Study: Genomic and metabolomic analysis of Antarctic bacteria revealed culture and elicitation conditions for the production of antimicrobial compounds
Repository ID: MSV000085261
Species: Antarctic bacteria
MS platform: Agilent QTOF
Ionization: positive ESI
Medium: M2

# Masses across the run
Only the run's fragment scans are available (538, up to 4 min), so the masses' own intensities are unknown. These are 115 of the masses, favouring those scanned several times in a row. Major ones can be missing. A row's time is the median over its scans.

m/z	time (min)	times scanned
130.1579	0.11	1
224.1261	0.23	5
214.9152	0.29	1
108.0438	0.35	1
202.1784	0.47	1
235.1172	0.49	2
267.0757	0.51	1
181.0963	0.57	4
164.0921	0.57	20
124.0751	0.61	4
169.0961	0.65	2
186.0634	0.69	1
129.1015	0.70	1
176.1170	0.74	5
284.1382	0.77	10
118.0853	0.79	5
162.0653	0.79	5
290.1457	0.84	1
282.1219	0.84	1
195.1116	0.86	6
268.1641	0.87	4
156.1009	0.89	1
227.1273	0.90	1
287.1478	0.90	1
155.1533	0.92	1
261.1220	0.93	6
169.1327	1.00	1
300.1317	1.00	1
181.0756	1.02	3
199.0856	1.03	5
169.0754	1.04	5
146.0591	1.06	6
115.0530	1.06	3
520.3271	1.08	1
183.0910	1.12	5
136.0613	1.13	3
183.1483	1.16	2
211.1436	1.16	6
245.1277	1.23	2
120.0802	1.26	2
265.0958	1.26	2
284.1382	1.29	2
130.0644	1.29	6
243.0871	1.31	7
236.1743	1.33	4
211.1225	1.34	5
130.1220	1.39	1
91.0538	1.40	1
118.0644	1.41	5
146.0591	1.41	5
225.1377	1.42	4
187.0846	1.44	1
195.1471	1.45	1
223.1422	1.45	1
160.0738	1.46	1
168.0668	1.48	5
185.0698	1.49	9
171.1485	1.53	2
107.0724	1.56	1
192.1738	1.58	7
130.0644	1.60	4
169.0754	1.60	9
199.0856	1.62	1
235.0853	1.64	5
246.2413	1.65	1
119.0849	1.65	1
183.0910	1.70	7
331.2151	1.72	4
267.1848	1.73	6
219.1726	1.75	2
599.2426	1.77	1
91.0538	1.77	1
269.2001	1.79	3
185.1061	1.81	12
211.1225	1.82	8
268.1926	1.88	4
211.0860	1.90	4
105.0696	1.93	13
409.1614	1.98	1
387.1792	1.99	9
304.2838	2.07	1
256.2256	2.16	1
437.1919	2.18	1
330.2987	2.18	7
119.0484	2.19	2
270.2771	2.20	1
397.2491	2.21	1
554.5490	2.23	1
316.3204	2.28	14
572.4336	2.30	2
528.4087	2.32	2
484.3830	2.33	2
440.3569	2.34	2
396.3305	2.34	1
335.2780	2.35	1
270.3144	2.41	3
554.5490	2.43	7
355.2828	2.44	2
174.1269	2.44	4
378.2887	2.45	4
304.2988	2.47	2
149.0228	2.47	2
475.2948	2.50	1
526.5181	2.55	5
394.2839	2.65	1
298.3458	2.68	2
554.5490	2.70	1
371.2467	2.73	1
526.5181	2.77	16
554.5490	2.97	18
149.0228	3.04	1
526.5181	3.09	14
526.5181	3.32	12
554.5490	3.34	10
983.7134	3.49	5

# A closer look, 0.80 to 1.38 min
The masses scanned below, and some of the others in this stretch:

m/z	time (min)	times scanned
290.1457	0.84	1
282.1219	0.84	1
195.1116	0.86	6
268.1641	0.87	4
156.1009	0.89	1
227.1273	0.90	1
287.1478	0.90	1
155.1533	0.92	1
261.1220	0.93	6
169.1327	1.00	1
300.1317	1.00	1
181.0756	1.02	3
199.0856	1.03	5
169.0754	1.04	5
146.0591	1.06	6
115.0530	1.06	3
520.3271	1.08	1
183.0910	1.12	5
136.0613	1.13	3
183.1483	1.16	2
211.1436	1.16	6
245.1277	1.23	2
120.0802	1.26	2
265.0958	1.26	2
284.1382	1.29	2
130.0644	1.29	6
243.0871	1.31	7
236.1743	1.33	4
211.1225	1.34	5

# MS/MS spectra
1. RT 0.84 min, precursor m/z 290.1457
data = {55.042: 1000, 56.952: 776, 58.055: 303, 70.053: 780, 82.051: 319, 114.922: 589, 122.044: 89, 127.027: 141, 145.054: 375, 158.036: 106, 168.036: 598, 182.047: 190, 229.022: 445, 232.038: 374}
Tentative composition C13H21N3NaO3+. Another ion of the same compound would help confirm this.

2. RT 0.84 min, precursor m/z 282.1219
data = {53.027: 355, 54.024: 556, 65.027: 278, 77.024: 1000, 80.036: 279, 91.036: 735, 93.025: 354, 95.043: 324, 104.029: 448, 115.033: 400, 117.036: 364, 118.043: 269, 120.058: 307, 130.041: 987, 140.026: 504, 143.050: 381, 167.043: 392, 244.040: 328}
Tentative composition C16H16N3O2+. This scan alone may not settle the call. Estimated probability 0.73.

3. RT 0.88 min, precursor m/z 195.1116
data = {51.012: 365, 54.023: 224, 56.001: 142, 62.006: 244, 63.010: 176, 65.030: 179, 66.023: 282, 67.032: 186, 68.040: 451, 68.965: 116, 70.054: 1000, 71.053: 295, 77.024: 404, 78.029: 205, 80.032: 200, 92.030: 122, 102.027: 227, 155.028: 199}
Tentative composition C10H15N2O2+. This scan alone may not settle the call. Some main peaks are unassigned, so the spectrum may be mixed.

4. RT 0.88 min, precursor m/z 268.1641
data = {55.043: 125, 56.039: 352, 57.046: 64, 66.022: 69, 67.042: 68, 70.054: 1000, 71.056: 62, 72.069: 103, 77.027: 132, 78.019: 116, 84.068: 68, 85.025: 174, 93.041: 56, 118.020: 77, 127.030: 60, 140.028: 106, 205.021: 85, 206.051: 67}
Tentative composition C13H22N3O3+. This scan alone may not settle the call. Estimated probability 0.76.
Peak assignments:
78.019: CH4NO3+
57.046: C2H5N2+

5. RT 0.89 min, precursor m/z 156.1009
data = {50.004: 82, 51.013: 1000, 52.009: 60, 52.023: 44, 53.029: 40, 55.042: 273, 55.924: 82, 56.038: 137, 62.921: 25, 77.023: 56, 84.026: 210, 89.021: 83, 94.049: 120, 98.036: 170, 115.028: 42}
Tentative composition C8H14NO2+. This scan alone may not settle the call. Some main peaks are unassigned, so the spectrum may be mixed.

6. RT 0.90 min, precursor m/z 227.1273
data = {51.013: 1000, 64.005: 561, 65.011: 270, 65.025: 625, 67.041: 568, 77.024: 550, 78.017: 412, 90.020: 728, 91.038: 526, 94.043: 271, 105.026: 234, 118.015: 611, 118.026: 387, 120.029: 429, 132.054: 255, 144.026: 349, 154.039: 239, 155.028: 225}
By mass alone: 91.038 C3H7O3+.

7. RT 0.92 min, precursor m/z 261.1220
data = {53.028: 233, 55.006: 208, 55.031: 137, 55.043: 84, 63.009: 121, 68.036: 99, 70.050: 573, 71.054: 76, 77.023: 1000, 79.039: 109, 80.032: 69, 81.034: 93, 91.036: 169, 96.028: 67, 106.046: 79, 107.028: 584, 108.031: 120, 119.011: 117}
Ion formula C14H17N2O3+; adduct and structure open. This scan alone may not settle the call.

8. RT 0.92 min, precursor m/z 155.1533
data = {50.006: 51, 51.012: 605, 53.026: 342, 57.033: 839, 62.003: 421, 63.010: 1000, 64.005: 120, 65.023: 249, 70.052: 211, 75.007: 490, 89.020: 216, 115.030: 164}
Tentative composition C9H19N2+. This scan alone may not settle the call. Some main peaks are unassigned, so the spectrum may be mixed.

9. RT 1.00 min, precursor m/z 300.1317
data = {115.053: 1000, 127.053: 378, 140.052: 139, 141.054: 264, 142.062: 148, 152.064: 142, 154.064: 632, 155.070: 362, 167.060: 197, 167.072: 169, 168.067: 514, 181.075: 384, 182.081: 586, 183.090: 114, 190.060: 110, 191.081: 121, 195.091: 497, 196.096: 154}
Tentative composition C16H18N3O3+. This scan alone may not settle the call. Estimated probability 0.64.
Peak assignments:
195.091: C13H11N2+
191.081: C10H11N2O2+
190.060: C9H8N3O2+
183.090: C12H11N2+
182.081: C9H12NO3+
181.075: C12H9N2+
167.060: C11H7N2+
155.070: C8H11O3+
154.064: C11H8N+
141.054: C7H9O3+
127.053: C10H7+
115.053: C9H7+

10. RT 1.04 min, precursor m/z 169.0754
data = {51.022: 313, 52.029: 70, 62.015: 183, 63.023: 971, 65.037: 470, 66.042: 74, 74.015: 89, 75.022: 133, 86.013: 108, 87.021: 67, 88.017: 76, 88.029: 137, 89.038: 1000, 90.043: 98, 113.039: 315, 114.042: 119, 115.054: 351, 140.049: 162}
[M+H]+ of C11H8N2; best candidate, uncertain: Norharman, c1ccc2c(c1)[nH]c1cnccc12. Estimated probability 0.53.
Chance of each structure for C11H8N2 [M+H]+:
Norharman, c1ccc2c(c1)[nH]c1cnccc12 53%
C1=Cc2c[nH]c3cccc(c23)C=N1 4%
not listed 43%
Peak assignments:
140.049: C10H6N+
115.054: C9H7+
113.039: C9H5+
89.038: C7H5+
65.037: C5H5+
63.023: C5H3+
51.022: C4H3+

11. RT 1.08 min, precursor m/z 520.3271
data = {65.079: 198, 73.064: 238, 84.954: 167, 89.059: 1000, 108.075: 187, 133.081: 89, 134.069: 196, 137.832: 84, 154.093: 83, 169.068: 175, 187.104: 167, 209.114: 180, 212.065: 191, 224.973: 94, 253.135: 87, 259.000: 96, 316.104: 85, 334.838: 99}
Ion formula C22H50NO12+; adduct and structure open. This scan alone may not settle the call. Some main peaks are unassigned, so the spectrum may be mixed.

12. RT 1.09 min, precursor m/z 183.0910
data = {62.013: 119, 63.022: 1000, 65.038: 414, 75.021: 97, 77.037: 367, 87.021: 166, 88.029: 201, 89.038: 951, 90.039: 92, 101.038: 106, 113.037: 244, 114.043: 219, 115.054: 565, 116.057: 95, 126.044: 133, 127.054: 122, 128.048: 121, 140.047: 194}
[M+H]+ of C12H10N2; best candidate, uncertain: Harman, Cc1nccc2c1[nH]c1ccccc12. Estimated probability 0.53.
Chance of each structure for C12H10N2 [M+H]+:
Harman, Cc1nccc2c1[nH]c1ccccc12 53%
Marinoquinoline A, Cc1nc2ccccc2c2cc[nH]c12 3%
not listed 44%
Peak assignments:
128.048: C9H6N+
127.054: C10H7+
115.054: C9H7+
113.037: C9H5+
101.038: C8H5+
89.038: C7H5+
77.037: C6H5+
65.038: C5H5+
63.022: C5H3+

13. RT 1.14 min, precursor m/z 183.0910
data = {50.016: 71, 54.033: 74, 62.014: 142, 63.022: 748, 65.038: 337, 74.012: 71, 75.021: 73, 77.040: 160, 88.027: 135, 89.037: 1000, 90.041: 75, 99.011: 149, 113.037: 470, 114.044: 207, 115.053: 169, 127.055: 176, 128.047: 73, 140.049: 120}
[M+H]+ of C12H10N2; best candidate, uncertain: Harman, Cc1nccc2c1[nH]c1ccccc12. Estimated probability 0.52.
Chance of each structure for C12H10N2 [M+H]+:
Harman, Cc1nccc2c1[nH]c1ccccc12 52%
Marinoquinoline A, Cc1nc2ccccc2c2cc[nH]c12 3%
not listed 45%
Peak assignments:
140.049: C10H6N+
127.055: C10H7+
115.053: C9H7+
113.037: C9H5+
89.037: C7H5+
77.040: C6H5+
65.038: C5H5+
63.022: C5H3+
54.033: C3H4N+

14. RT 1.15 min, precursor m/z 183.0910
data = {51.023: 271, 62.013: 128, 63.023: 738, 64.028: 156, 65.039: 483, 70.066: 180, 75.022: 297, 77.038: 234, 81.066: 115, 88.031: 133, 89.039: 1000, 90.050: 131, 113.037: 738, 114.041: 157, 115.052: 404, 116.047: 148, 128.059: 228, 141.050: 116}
[M+H]+ of C12H10N2; best candidate, uncertain: Harman, Cc1nccc2c1[nH]c1ccccc12. Estimated probability 0.51.
Chance of each structure for C12H10N2 [M+H]+:
Harman, Cc1nccc2c1[nH]c1ccccc12 51%
Marinoquinoline A, Cc1nc2ccccc2c2cc[nH]c12 3%
not listed 46%
Peak assignments:
115.052: C9H7+
113.037: C9H5+
89.039: C7H5+
77.038: C6H5+
65.039: C5H5+
63.023: C5H3+
51.023: C4H3+

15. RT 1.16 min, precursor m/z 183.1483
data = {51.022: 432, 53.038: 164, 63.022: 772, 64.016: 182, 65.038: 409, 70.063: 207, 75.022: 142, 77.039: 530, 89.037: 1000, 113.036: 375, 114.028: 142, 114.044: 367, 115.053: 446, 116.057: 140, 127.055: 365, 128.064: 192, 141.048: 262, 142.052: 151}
Likely formula C10H18N2O ([M+H]+, ion C10H19N2O+). This scan alone may not settle the call. Estimated probability 0.75.
Peak assignments:
89.037: C7H5+
77.039: C6H5+
65.038: C5H5+
63.022: C5H3+
53.038: C4H5+
51.022: C4H3+

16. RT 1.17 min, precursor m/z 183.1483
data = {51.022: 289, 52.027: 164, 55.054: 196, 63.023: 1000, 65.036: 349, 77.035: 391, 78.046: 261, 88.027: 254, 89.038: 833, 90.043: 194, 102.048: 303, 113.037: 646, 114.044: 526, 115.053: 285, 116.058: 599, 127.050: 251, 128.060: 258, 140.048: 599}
Tentative composition C10H19N2O+. This scan alone may not settle the call. Some main peaks are unassigned, so the spectrum may be mixed.

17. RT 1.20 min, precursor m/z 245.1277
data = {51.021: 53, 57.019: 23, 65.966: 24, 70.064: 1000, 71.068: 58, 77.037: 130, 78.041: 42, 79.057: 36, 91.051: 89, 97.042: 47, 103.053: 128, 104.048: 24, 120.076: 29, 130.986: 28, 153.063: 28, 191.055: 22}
Tentatively cyclo(L-Phe-D-Pro), O=C1NC(Cc2ccccc2)C(=O)N2CCCC12 or a related isomer (C14H16N2O2, [M+H]+). Estimated probability 0.69.
Peak assignments:
103.053: C8H7+
91.051: C2H7N2O2+
77.037: C6H5+
70.064: C4H8N+

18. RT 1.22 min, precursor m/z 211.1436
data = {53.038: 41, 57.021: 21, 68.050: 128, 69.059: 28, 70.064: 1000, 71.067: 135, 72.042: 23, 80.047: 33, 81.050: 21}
Tentatively Cyclo(proline-leucine), CC(C)CC1NC(=O)C2CCCN2C1=O or a related isomer (C11H18N2O2, [M+H]+). Estimated probability 0.50.
Peak assignments:
70.064: C4H8N+
68.050: C4H6N+
53.038: C4H5+

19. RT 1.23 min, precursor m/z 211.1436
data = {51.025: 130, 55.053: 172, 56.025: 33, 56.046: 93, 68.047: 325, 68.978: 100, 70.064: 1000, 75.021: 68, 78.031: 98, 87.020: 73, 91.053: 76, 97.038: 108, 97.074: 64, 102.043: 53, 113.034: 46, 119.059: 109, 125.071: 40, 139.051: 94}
Likely formula C11H18N2O2 ([M+H]+, ion C11H19N2O2+). Estimated probability 0.88.
Peak assignments:
139.051: C6H7N2O2+
113.034: C4H5N2O2+
97.074: C5H9N2+
97.038: C4H5N2O+
91.053: C7H7+
70.064: C4H8N+
55.053: C4H7+

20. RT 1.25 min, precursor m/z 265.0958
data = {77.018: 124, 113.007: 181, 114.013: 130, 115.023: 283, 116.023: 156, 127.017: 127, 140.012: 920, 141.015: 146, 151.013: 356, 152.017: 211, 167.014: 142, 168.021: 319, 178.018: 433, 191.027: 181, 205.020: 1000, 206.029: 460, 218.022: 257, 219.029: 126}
Tentative composition C16H13N2O2+. This scan alone may not settle the call. Some main peaks are unassigned, so the spectrum may be mixed.

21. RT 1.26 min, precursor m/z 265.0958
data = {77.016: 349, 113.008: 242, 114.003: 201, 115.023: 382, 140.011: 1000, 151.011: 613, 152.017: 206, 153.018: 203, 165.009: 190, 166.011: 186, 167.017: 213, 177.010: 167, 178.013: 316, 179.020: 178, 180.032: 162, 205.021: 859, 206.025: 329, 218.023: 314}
Tentative composition C16H13N2O2+. This scan alone may not settle the call. Some main peaks are unassigned, so the spectrum may be mixed.

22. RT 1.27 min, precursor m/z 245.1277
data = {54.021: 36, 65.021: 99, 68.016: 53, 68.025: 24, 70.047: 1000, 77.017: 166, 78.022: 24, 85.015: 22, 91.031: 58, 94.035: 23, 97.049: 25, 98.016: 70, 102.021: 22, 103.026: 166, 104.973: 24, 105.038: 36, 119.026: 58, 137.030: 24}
Tentative composition C14H17N2O2+. This scan alone may not settle the call. Some main peaks are unassigned, so the spectrum may be mixed.

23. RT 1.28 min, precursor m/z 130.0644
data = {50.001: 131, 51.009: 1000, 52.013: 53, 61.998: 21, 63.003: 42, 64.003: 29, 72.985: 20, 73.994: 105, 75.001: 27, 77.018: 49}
Likely Quinoline, c1ccc2ncccc2c1 (C9H7N, [M+H]+). Estimated probability 0.74.
Chance of each structure for C9H7N [M+H]+:
Quinoline, c1ccc2ncccc2c1 74%
Isoquinoline, c1ccc2cnccc2c1 6%
not listed 20%
Peak assignments:
50.001: C3N+

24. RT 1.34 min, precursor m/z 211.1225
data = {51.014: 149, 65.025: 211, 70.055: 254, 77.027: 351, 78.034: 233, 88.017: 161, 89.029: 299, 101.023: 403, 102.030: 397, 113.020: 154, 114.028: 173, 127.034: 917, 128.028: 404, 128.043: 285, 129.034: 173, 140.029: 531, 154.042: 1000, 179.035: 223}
Tentative composition C14H15N2+. This scan alone may not settle the call. Some main peaks are unassigned, so the spectrum may be mixed.

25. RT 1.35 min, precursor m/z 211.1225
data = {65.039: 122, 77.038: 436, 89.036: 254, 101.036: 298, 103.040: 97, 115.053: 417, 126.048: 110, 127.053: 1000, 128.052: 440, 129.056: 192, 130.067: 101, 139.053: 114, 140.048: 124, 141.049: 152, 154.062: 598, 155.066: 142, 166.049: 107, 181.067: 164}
Ion formula C14H15N2+; adduct and structure open. This scan alone may not settle the call.

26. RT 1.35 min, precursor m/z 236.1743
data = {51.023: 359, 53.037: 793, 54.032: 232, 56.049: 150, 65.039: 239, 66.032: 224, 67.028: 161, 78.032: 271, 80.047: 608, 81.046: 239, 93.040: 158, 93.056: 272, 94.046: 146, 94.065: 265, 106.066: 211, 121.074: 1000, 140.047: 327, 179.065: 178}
Tentative composition C13H22N3O+. Estimated probability 0.61.
Peak assignments:
121.074: C7H9N2+
106.066: C7H8N+
94.065: C6H8N+
67.028: C3H3N2+
66.032: C4H4N+
65.039: C5H5+
56.049: C3H6N+
53.037: C4H5+
51.023: C4H3+

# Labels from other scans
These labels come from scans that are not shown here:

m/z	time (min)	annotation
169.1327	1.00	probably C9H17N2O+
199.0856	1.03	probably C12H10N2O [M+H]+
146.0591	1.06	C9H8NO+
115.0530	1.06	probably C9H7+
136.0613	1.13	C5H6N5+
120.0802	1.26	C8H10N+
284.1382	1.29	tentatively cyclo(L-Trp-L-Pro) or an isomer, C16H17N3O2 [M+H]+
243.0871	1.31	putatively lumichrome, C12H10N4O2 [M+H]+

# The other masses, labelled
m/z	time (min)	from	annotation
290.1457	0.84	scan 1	tentatively C13H21N3NaO3+
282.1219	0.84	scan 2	tentatively C16H16N3O2+
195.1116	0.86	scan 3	tentatively C10H15N2O2+ (the spectrum may be mixed)
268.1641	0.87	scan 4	tentatively C13H22N3O3+
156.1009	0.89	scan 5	tentatively C8H14NO2+ (the spectrum may be mixed)
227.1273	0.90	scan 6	unknown
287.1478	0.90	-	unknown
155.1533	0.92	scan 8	tentatively C9H19N2+ (the spectrum may be mixed)
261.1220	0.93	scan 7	probably C14H17N2O3+
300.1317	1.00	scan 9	tentatively C16H18N3O3+
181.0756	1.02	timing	probably [M+H-H2O]+ of the molecule that gives 199.0856 (C12H10N2O)
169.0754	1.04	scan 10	tentatively Norharman, C11H8N2 [M+H]+
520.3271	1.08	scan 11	probably C22H50NO12+ (the spectrum may be mixed)
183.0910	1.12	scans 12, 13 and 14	tentatively Harman, C12H10N2 [M+H]+
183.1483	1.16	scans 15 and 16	probably C10H18N2O [M+H]+
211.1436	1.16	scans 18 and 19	tentatively Cyclo(proline-leucine) or an isomer, C11H18N2O2 [M+H]+
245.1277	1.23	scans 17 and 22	tentatively cyclo(L-Phe-D-Pro) or an isomer, C14H16N2O2 [M+H]+
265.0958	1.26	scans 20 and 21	tentatively C16H13N2O2+ (the spectrum may be mixed)
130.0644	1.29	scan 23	likely Quinoline, C9H7N [M+H]+
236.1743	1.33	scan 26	tentatively C13H22N3O+
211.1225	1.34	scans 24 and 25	tentatively C14H15N2+ (the spectrum may be mixed)

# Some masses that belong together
- At 1.03 min, 2 masses probably come from one molecule, C12H10N2O: 199.0856 [M+H]+ and 181.0756 [M+H-H2O]+.